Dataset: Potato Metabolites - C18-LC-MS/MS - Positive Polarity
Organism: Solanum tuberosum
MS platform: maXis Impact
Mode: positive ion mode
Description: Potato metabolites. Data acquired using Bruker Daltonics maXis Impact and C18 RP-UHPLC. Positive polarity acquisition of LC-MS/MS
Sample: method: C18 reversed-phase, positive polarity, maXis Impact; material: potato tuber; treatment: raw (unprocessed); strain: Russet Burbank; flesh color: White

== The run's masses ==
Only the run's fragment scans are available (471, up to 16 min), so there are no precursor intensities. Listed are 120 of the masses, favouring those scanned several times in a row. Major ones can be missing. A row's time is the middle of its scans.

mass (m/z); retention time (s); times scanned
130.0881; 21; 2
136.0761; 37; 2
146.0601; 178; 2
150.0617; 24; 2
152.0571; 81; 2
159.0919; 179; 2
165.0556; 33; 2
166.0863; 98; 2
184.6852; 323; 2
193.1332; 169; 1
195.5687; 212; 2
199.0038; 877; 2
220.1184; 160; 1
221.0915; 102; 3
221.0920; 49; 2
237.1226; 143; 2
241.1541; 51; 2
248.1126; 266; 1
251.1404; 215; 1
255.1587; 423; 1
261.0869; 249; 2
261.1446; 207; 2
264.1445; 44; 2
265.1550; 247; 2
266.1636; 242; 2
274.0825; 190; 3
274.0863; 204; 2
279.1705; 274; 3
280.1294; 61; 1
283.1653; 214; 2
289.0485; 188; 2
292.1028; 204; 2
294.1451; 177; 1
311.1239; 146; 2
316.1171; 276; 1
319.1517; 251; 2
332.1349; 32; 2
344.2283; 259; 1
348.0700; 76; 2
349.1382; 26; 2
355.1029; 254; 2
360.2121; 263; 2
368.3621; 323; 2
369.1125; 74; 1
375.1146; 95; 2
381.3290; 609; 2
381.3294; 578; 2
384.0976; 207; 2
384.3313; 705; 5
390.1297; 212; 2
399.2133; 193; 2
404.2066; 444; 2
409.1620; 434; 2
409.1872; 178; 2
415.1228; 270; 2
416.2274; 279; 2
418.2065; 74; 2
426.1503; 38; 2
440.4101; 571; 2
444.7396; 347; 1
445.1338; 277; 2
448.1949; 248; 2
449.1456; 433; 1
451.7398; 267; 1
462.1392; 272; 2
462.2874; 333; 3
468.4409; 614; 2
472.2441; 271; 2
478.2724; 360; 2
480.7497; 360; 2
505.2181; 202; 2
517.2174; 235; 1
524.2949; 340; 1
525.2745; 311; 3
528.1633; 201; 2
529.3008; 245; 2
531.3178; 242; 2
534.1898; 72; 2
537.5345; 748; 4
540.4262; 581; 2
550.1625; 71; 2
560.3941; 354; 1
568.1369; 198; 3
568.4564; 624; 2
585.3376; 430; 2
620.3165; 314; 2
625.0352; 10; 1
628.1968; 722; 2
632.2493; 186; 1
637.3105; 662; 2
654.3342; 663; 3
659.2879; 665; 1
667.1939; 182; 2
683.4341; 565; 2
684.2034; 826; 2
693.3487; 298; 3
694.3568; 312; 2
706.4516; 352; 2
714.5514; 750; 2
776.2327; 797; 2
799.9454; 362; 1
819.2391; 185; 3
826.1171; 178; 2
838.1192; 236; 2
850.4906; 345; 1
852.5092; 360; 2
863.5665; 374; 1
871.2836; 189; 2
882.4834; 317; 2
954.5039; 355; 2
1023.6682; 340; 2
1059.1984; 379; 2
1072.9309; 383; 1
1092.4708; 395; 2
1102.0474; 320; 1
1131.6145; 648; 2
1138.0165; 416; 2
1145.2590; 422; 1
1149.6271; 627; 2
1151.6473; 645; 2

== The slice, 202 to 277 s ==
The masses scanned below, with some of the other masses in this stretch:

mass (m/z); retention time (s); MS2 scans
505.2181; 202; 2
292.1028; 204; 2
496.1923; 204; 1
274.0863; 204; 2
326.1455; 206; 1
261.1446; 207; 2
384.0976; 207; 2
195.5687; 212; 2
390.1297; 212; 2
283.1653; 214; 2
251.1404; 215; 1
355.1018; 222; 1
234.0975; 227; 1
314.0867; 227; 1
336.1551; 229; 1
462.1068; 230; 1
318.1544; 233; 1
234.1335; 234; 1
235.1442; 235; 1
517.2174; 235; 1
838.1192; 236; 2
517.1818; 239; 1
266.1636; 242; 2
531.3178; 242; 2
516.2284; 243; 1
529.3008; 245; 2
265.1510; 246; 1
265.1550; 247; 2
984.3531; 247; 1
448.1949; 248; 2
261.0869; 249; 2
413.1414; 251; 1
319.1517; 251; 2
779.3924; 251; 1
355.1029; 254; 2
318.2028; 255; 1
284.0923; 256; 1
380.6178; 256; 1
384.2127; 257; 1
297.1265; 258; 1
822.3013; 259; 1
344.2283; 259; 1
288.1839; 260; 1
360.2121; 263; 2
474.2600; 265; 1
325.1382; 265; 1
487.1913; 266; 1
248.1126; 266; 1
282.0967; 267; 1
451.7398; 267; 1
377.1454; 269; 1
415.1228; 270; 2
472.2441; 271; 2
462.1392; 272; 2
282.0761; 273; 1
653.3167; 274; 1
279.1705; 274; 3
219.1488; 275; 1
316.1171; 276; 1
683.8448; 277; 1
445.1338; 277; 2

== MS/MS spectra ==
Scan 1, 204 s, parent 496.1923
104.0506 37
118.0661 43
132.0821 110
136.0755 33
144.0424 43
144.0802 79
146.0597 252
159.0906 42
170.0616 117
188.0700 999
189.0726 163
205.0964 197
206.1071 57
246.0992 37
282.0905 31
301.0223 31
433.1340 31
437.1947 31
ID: Likely formula C22H29N3O10 ([M+H]+, ion C22H30N3O10+). Class: Carboxylic acids and derivatives.
Assigned peaks: 118.0661 C8H8N+ | 144.0802 C10H10N+ | 146.0597 C9H8NO+ | 159.0906 C10H11N2+ | 188.0700 C11H10NO2+ | 205.0964 C11H13N2O2+

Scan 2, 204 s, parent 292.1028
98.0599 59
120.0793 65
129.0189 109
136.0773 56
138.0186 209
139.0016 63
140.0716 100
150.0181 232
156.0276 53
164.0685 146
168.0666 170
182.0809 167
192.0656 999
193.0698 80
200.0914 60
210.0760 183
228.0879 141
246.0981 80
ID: The ion is C11H18NO8+. Class: Carboxylic acids and derivatives.
Assigned peaks: 98.0599 C5H8NO+ | 129.0189 C5H5O4+ | 138.0186 C6H4NO3+ | 140.0716 C7H10NO2+ | 150.0181 C7H4NO3+ | 168.0666 C8H10NO3+ | 182.0809 C9H12NO3+ | 192.0656 C10H10NO3+ | 200.0914 C9H14NO4+ | 210.0760 C10H12NO4+ | 228.0879 C10H14NO5+ | 246.0981 C10H16NO6+

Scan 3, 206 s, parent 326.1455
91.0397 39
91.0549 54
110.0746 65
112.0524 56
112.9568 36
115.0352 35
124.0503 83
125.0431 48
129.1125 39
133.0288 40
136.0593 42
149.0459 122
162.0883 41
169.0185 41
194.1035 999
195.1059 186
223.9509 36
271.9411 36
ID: Likely formula C13H19N5O5 ([M+H]+, ion C13H20N5O5+).
Assigned peaks: 91.0549 C7H7+ | 124.0503 C5H6N3O+ | 149.0459 C6H5N4O+ | 162.0883 C5H12N3O3+ | 194.1035 C8H12N5O+

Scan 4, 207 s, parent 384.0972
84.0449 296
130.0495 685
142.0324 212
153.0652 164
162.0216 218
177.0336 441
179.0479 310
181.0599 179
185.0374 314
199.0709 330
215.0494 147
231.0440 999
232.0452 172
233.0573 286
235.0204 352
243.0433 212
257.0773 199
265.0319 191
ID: Small ions: 130.0495 C5H8NO3+, 84.0449 C4H6NO+.

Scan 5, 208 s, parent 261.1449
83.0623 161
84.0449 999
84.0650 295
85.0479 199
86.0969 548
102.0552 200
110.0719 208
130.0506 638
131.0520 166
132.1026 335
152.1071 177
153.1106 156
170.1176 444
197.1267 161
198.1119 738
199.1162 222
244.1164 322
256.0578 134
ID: Tentatively gamma-Glutamylleucine, CC(C)CC(NC(=O)CCC(N)C(=O)O)C(=O)O or a related isomer (C11H20N2O5, [M+H]+). Class: Carboxylic acids and derivatives.
Ranked candidates for C11H20N2O5 [M+H]+: gamma-Glutamylleucine, CC(C)CC(NC(=O)CCC(N)C(=O)O)C(=O)O 34% | gamma-Glu-Ile, CCC(C)C(NC(=O)CCC(N)C(=O)O)C(=O)O 28% | Glu-Leu, CC(C)CC(NC(=O)C(N)CCC(=O)O)C(=O)O 5% | other 33%
Assigned peaks: 84.0449 C4H6NO+ | 86.0969 C5H12N+ | 102.0552 C4H8NO2+ | 130.0506 C5H8NO3+ | 132.1026 C6H14NO2+ | 152.1071 C9H14NO+ | 170.1176 C9H16NO2+ | 198.1119 C10H16NO3+ | 244.1164 C11H18NO5+

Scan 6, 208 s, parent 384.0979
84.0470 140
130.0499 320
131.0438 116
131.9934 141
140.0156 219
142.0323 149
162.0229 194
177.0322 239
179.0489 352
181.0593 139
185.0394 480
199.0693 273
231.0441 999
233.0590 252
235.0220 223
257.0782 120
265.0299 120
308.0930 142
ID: Small ions: 130.0499 C5H8NO3+.

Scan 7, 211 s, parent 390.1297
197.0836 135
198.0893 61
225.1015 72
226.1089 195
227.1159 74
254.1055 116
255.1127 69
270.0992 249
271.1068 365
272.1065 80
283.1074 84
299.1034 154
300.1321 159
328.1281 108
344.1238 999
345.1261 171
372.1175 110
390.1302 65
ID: Ion formula probably C18H20N3O7+.
Assigned peaks: 197.0836 C13H11NO+• | 225.1015 C14H13N2O+ | 226.1089 C11H16NO4+ | 254.1055 C15H14N2O2+• | 255.1127 C15H15N2O2+ | 270.0992 C12H16NO6+ | 271.1068 C15H15N2O3+ | 283.1074 C16H15N2O3+ | 299.1034 C16H15N2O4+ | 328.1281 C17H18N3O4+ | 344.1238 C17H18N3O5+ | 372.1175 C18H18N3O6+ | 390.1302 precursor

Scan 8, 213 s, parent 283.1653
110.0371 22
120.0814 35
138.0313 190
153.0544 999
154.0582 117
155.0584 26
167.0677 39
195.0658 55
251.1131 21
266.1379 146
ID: Likely formula C14H22N2O4 ([M+H]+, ion C14H23N2O4+). Class: Phenols.
Ranked candidates for C14H22N2O4 [M+H]+: COc1c(O)ccc(CCC(=O)NCCCCN)c1O (in silico) 14% | other 86%
Assigned peaks: 138.0313 C7H6O3+• | 153.0544 C8H9O3+ | 195.0658 C10H11O4+ | 266.1379 C14H20NO4+

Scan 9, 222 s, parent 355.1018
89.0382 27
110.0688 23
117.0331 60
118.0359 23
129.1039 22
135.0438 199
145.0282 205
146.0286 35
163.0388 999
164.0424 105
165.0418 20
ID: [M+H]+ of C16H18O9, probably Chlorogenic Acid, O=C(C=Cc1ccc(O)c(O)c1)OC1CC(O)(C(=O)O)CC(O)C1O.
Ranked candidates for C16H18O9 [M+H]+: Chlorogenic Acid, O=C(C=Cc1ccc(O)c(O)c1)OC1CC(O)(C(=O)O)CC(O)C1O 84% | Cryptochlorogenic acid, O=C(C=Cc1ccc(O)c(O)c1)OC1C(O)CC(O)(C(=O)O)CC1O 4% | other 12%
Assigned peaks: 117.0331 C8H5O+ | 135.0438 C8H7O2+ (piece *C=Cc1ccc(O)c(O)c1) | 145.0282 C9H5O2+ | 163.0388 C9H7O3+ caffeoyl acylium

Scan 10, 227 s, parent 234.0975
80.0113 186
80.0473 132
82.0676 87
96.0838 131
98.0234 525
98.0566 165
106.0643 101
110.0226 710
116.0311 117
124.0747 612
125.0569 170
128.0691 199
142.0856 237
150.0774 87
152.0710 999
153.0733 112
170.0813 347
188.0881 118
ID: Likely formula C9H15NO6 ([M+H]+, ion C9H16NO6+).
Assigned peaks: 98.0234 C4H4NO2+ | 106.0643 C7H8N+ | 110.0226 C5H4NO2+ | 124.0747 C7H10NO+ | 142.0856 C7H12NO2+ | 150.0774 C5H12NO4+ | 152.0710 C8H10NO2+ | 170.0813 C8H12NO3+

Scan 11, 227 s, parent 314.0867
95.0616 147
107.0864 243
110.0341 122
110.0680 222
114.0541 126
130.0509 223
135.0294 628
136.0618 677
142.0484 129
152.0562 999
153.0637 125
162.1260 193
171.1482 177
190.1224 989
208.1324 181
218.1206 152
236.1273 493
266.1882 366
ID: Small ions: 110.0341 C4H4N3O+, 107.0864 C8H11+, 95.0616 C5H7N2+.

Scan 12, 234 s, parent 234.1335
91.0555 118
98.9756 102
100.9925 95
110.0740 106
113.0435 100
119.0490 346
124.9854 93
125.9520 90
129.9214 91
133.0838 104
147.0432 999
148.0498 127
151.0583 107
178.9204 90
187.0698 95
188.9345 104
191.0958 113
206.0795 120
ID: Small ions: 91.0555 C7H7+.

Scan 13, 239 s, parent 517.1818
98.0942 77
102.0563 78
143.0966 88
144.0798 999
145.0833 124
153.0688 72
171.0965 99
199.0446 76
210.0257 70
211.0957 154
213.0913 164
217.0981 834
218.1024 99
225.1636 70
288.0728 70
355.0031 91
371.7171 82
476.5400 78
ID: Unknown.

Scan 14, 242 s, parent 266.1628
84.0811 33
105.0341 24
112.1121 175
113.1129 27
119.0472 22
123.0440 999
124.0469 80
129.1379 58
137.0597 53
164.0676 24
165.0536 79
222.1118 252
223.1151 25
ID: Small ions: 129.1379 C7H17N2+, 112.1121 C7H14N+.

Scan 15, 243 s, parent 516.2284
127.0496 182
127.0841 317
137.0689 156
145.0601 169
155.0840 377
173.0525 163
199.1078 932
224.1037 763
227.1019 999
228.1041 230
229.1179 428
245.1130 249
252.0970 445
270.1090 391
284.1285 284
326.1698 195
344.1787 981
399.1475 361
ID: Likely formula C21H33N5O10 ([M+H]+, ion C21H34N5O10+).
Assigned peaks: 127.0496 C5H7N2O2+ | 145.0601 C5H9N2O3+ | 199.1078 C9H15N2O3+ | 224.1037 C10H14N3O3+ | 227.1019 C10H15N2O4+ | 229.1179 C10H17N2O4+ | 245.1130 C10H17N2O5+ | 252.0970 C11H14N3O4+ | 270.1090 C11H16N3O5+ | 344.1787 C10H26N5O8+

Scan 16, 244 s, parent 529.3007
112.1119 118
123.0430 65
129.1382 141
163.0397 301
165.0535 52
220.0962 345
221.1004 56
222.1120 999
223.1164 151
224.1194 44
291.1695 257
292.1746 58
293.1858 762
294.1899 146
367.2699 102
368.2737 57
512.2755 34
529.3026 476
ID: Likely formula C28H40N4O6 ([M+H]+, ion C28H41N4O6+). Class: Phenols.
Assigned peaks: 112.1119 C7H14N+ | 129.1382 C7H17N2+ | 163.0397 C9H7O3+ | 220.0962 C12H14NO3+ | 222.1120 C12H16NO3+ | 291.1695 C16H23N2O3+ | 293.1858 C16H25N2O3+ | 367.2699 C19H35N4O3+ | 529.3026 precursor

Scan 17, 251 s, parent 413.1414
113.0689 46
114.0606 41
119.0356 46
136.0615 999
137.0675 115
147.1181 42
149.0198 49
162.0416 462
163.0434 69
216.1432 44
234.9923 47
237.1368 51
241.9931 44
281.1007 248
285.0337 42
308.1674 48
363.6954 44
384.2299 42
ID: [M+H]+ of C15H20N6O8, probably N6-Threonylcarbamoyladenosine, CC(O)C(NC(=O)Nc1ncnc2c1ncn2C1OC(CO)C(O)C1O)C(=O)O. Class: Purine nucleosides.
Ranked candidates for C15H20N6O8 [M+H]+: N6-Threonylcarbamoyladenosine, CC(O)C(NC(=O)Nc1ncnc2c1ncn2C1OC(CO)C(O)C1O)C(=O)O 79% | CC(O)C(NC(=O)N(c1ncnc2nc[nH]c12)C1OC(CO)C(O)C1O)C(=O)O 7% | other 14%
Assigned peaks: 119.0356 C5H3N4+ | 147.1181 C11H15+ | 162.0416 C6H4N5O+ | 281.1007 C10H13N6O4+ (piece *n1cnc2c(NC(=O)NC(C(=O)O)C(C)O)ncnc21)

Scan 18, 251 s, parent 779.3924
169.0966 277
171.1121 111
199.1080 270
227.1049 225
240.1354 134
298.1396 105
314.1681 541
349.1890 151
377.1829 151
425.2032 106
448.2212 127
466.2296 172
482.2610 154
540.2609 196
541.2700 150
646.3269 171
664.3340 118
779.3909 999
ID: Unassigned.

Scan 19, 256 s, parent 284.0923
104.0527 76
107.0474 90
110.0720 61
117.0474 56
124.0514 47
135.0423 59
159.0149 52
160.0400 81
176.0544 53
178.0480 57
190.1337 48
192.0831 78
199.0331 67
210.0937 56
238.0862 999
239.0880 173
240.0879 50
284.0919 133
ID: Likely formula C16H13NO4 ([M+H]+, ion C16H14NO4+).
Assigned peaks: 160.0400 C9H6NO2+ | 238.0862 C15H12NO2+ | 284.0919 precursor

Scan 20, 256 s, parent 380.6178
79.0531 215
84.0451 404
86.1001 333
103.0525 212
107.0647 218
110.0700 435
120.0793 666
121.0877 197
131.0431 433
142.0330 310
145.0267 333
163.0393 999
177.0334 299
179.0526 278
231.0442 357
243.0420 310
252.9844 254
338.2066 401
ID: Small ions: 84.0451 C4H6NO+.

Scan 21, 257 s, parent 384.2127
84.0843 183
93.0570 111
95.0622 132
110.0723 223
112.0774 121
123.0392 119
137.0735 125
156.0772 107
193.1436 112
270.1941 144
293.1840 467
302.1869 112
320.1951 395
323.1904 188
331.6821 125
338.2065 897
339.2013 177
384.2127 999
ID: Neutral losses: CH2O2 to 338.2065, CH2O2 + H2O to 320.1951. Candidate ion formulas, none certain: C18H30N3O6+ 0.46.

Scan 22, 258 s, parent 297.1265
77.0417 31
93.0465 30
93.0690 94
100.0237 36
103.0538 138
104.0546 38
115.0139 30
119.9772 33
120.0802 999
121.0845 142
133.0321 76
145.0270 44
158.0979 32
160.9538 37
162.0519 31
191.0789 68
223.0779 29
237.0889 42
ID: [M+H]+ of C14H20N2O3S; probably H-Phe-Met-OH, CSCCC(NC(=O)C(N)Cc1ccccc1)C(=O)O or a near isomer. Class: Carboxylic acids and derivatives.
Assigned peaks: 93.0690 C7H9+ | 103.0538 C8H7+ | 120.0802 C8H10N+ | 133.0321 C5H9O2S+

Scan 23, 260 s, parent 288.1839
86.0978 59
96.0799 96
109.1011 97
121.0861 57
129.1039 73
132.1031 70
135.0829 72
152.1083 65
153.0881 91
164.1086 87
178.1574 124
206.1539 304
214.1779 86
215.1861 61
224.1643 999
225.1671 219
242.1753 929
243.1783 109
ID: Small ions: 152.1083 C9H14NO+, 132.1031 C6H14NO2+, 109.1011 C8H13+.

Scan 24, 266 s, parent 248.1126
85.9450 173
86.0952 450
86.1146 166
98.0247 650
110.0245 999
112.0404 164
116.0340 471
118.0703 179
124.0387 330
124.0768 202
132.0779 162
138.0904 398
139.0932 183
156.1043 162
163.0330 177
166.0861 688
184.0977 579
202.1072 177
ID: Likely formula C10H17NO6 ([M+H]+, ion C10H18NO6+). Class: Carboxylic acids and derivatives.
Assigned peaks: 86.0952 C5H12N+ | 98.0247 C4H4NO2+ | 110.0245 C5H4NO2+ | 112.0404 C5H6NO2+ | 116.0340 C4H6NO3+ | 124.0387 C6H6NO2+ | 124.0768 C7H10NO+ | 138.0904 C8H12NO+ | 166.0861 C9H12NO2+ | 184.0977 C9H14NO3+ | 202.1072 C9H16NO4+

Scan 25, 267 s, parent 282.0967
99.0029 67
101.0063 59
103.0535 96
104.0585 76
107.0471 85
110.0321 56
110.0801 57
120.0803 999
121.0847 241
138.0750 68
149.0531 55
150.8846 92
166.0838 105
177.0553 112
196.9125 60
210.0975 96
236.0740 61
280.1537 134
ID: Ion formula probably C13H16NO6+. Class: Carboxylic acids and derivatives.
Assigned peaks: 103.0535 C8H7+ | 120.0803 C8H10N+ | 177.0553 C10H9O3+

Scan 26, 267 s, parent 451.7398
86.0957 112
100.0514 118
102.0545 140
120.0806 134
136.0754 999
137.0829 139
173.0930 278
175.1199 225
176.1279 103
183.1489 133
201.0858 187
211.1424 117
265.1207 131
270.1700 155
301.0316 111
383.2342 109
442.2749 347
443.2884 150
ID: Small ions: 120.0806 C8H10N+, 102.0545 C4H8NO2+, 86.0957 C5H12N+.

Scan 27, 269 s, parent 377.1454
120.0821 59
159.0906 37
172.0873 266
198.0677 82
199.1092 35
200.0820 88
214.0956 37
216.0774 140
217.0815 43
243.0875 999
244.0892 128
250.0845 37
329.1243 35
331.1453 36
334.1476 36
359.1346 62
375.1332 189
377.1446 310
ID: Level 3: C17H20N4O6 | [M+H]+ | Riboflavin or isomer | Cc1cc2nc3c(O)nc(=O)nc-3n(CC(O)C(O)C(O)CO)c2cc1C.
Assigned peaks: 172.0873 C10H10N3+ | 200.0820 C11H10N3O+ | 359.1346 C17H19N4O5+ | 377.1446 precursor

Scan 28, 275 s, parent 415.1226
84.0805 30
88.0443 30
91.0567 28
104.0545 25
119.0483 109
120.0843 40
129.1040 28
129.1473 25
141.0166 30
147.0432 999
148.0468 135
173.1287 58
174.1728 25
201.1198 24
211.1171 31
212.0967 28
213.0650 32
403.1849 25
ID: Candidate ion formulas, none certain: C20H20FN4O3S+ 0.83. Under C20H20FN4O3S+: peaks explained: 147.0432 C9H7O2+, 119.0483 C8H7O+.

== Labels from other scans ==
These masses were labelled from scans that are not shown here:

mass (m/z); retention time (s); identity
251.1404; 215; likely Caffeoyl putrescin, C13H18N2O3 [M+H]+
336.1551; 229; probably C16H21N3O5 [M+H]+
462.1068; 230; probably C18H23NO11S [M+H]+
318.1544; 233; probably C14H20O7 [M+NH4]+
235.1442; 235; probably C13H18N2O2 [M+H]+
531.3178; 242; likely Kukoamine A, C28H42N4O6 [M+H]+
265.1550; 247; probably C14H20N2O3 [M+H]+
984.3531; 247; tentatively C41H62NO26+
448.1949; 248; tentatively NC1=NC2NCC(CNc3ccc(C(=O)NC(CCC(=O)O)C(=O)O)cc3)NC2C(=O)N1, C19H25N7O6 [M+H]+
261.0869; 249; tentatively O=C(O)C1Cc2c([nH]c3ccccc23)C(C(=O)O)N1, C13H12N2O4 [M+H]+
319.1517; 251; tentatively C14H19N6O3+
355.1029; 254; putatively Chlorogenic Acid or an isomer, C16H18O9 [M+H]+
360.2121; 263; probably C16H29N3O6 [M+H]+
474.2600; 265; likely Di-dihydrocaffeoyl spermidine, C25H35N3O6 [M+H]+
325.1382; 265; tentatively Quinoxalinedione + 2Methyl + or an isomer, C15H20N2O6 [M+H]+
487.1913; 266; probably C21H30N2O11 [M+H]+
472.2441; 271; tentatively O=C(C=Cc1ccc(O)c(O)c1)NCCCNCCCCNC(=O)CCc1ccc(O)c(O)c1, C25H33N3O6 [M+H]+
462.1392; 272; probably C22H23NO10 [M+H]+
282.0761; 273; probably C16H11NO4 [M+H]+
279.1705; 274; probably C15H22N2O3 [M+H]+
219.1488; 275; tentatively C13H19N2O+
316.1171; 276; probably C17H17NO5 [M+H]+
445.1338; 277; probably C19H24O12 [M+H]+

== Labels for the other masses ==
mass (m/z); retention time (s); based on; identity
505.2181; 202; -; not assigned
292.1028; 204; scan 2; C11H18NO8+
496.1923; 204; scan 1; probably C22H29N3O10 [M+H]+
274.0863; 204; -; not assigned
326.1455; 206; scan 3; probably C13H19N5O5 [M+H]+
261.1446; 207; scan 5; tentatively gamma-Glutamylleucine or an isomer, C11H20N2O5 [M+H]+
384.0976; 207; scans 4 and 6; not assigned
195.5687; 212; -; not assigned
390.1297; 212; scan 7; tentatively C18H20N3O7+
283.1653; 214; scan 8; probably C14H22N2O4 [M+H]+
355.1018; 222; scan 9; likely Chlorogenic Acid, C16H18O9 [M+H]+
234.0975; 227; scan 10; probably C9H15NO6 [M+H]+
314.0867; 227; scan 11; not assigned
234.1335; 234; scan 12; not assigned
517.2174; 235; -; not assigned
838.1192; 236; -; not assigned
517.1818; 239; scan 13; not assigned
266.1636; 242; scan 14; not assigned
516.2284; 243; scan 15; probably C21H33N5O10 [M+H]+
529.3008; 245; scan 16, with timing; probably [2M+H]+ of the molecule that gives 265.1550 (C14H20N2O3)
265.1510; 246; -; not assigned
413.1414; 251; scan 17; likely N6-Threonylcarbamoyladenosine, C15H20N6O8 [M+H]+
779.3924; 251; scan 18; not assigned
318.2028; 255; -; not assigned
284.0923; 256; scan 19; probably C16H13NO4 [M+H]+
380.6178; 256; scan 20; not assigned
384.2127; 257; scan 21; not assigned
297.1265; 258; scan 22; likely H-Phe-Met-OH or an isomer, C14H20N2O3S [M+H]+
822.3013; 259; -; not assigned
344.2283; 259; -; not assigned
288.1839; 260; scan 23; not assigned
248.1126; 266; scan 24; probably C10H17NO6 [M+H]+
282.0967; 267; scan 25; tentatively C13H16NO6+
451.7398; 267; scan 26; not assigned
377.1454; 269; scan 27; tentatively Riboflavin or an isomer, C17H20N4O6 [M+H]+
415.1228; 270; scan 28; not assigned
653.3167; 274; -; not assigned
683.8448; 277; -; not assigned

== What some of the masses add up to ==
- At 247 s, 2 masses probably come from one molecule, C14H20N2O3: 265.1550 [M+H]+ and 529.3008 [2M+H]+.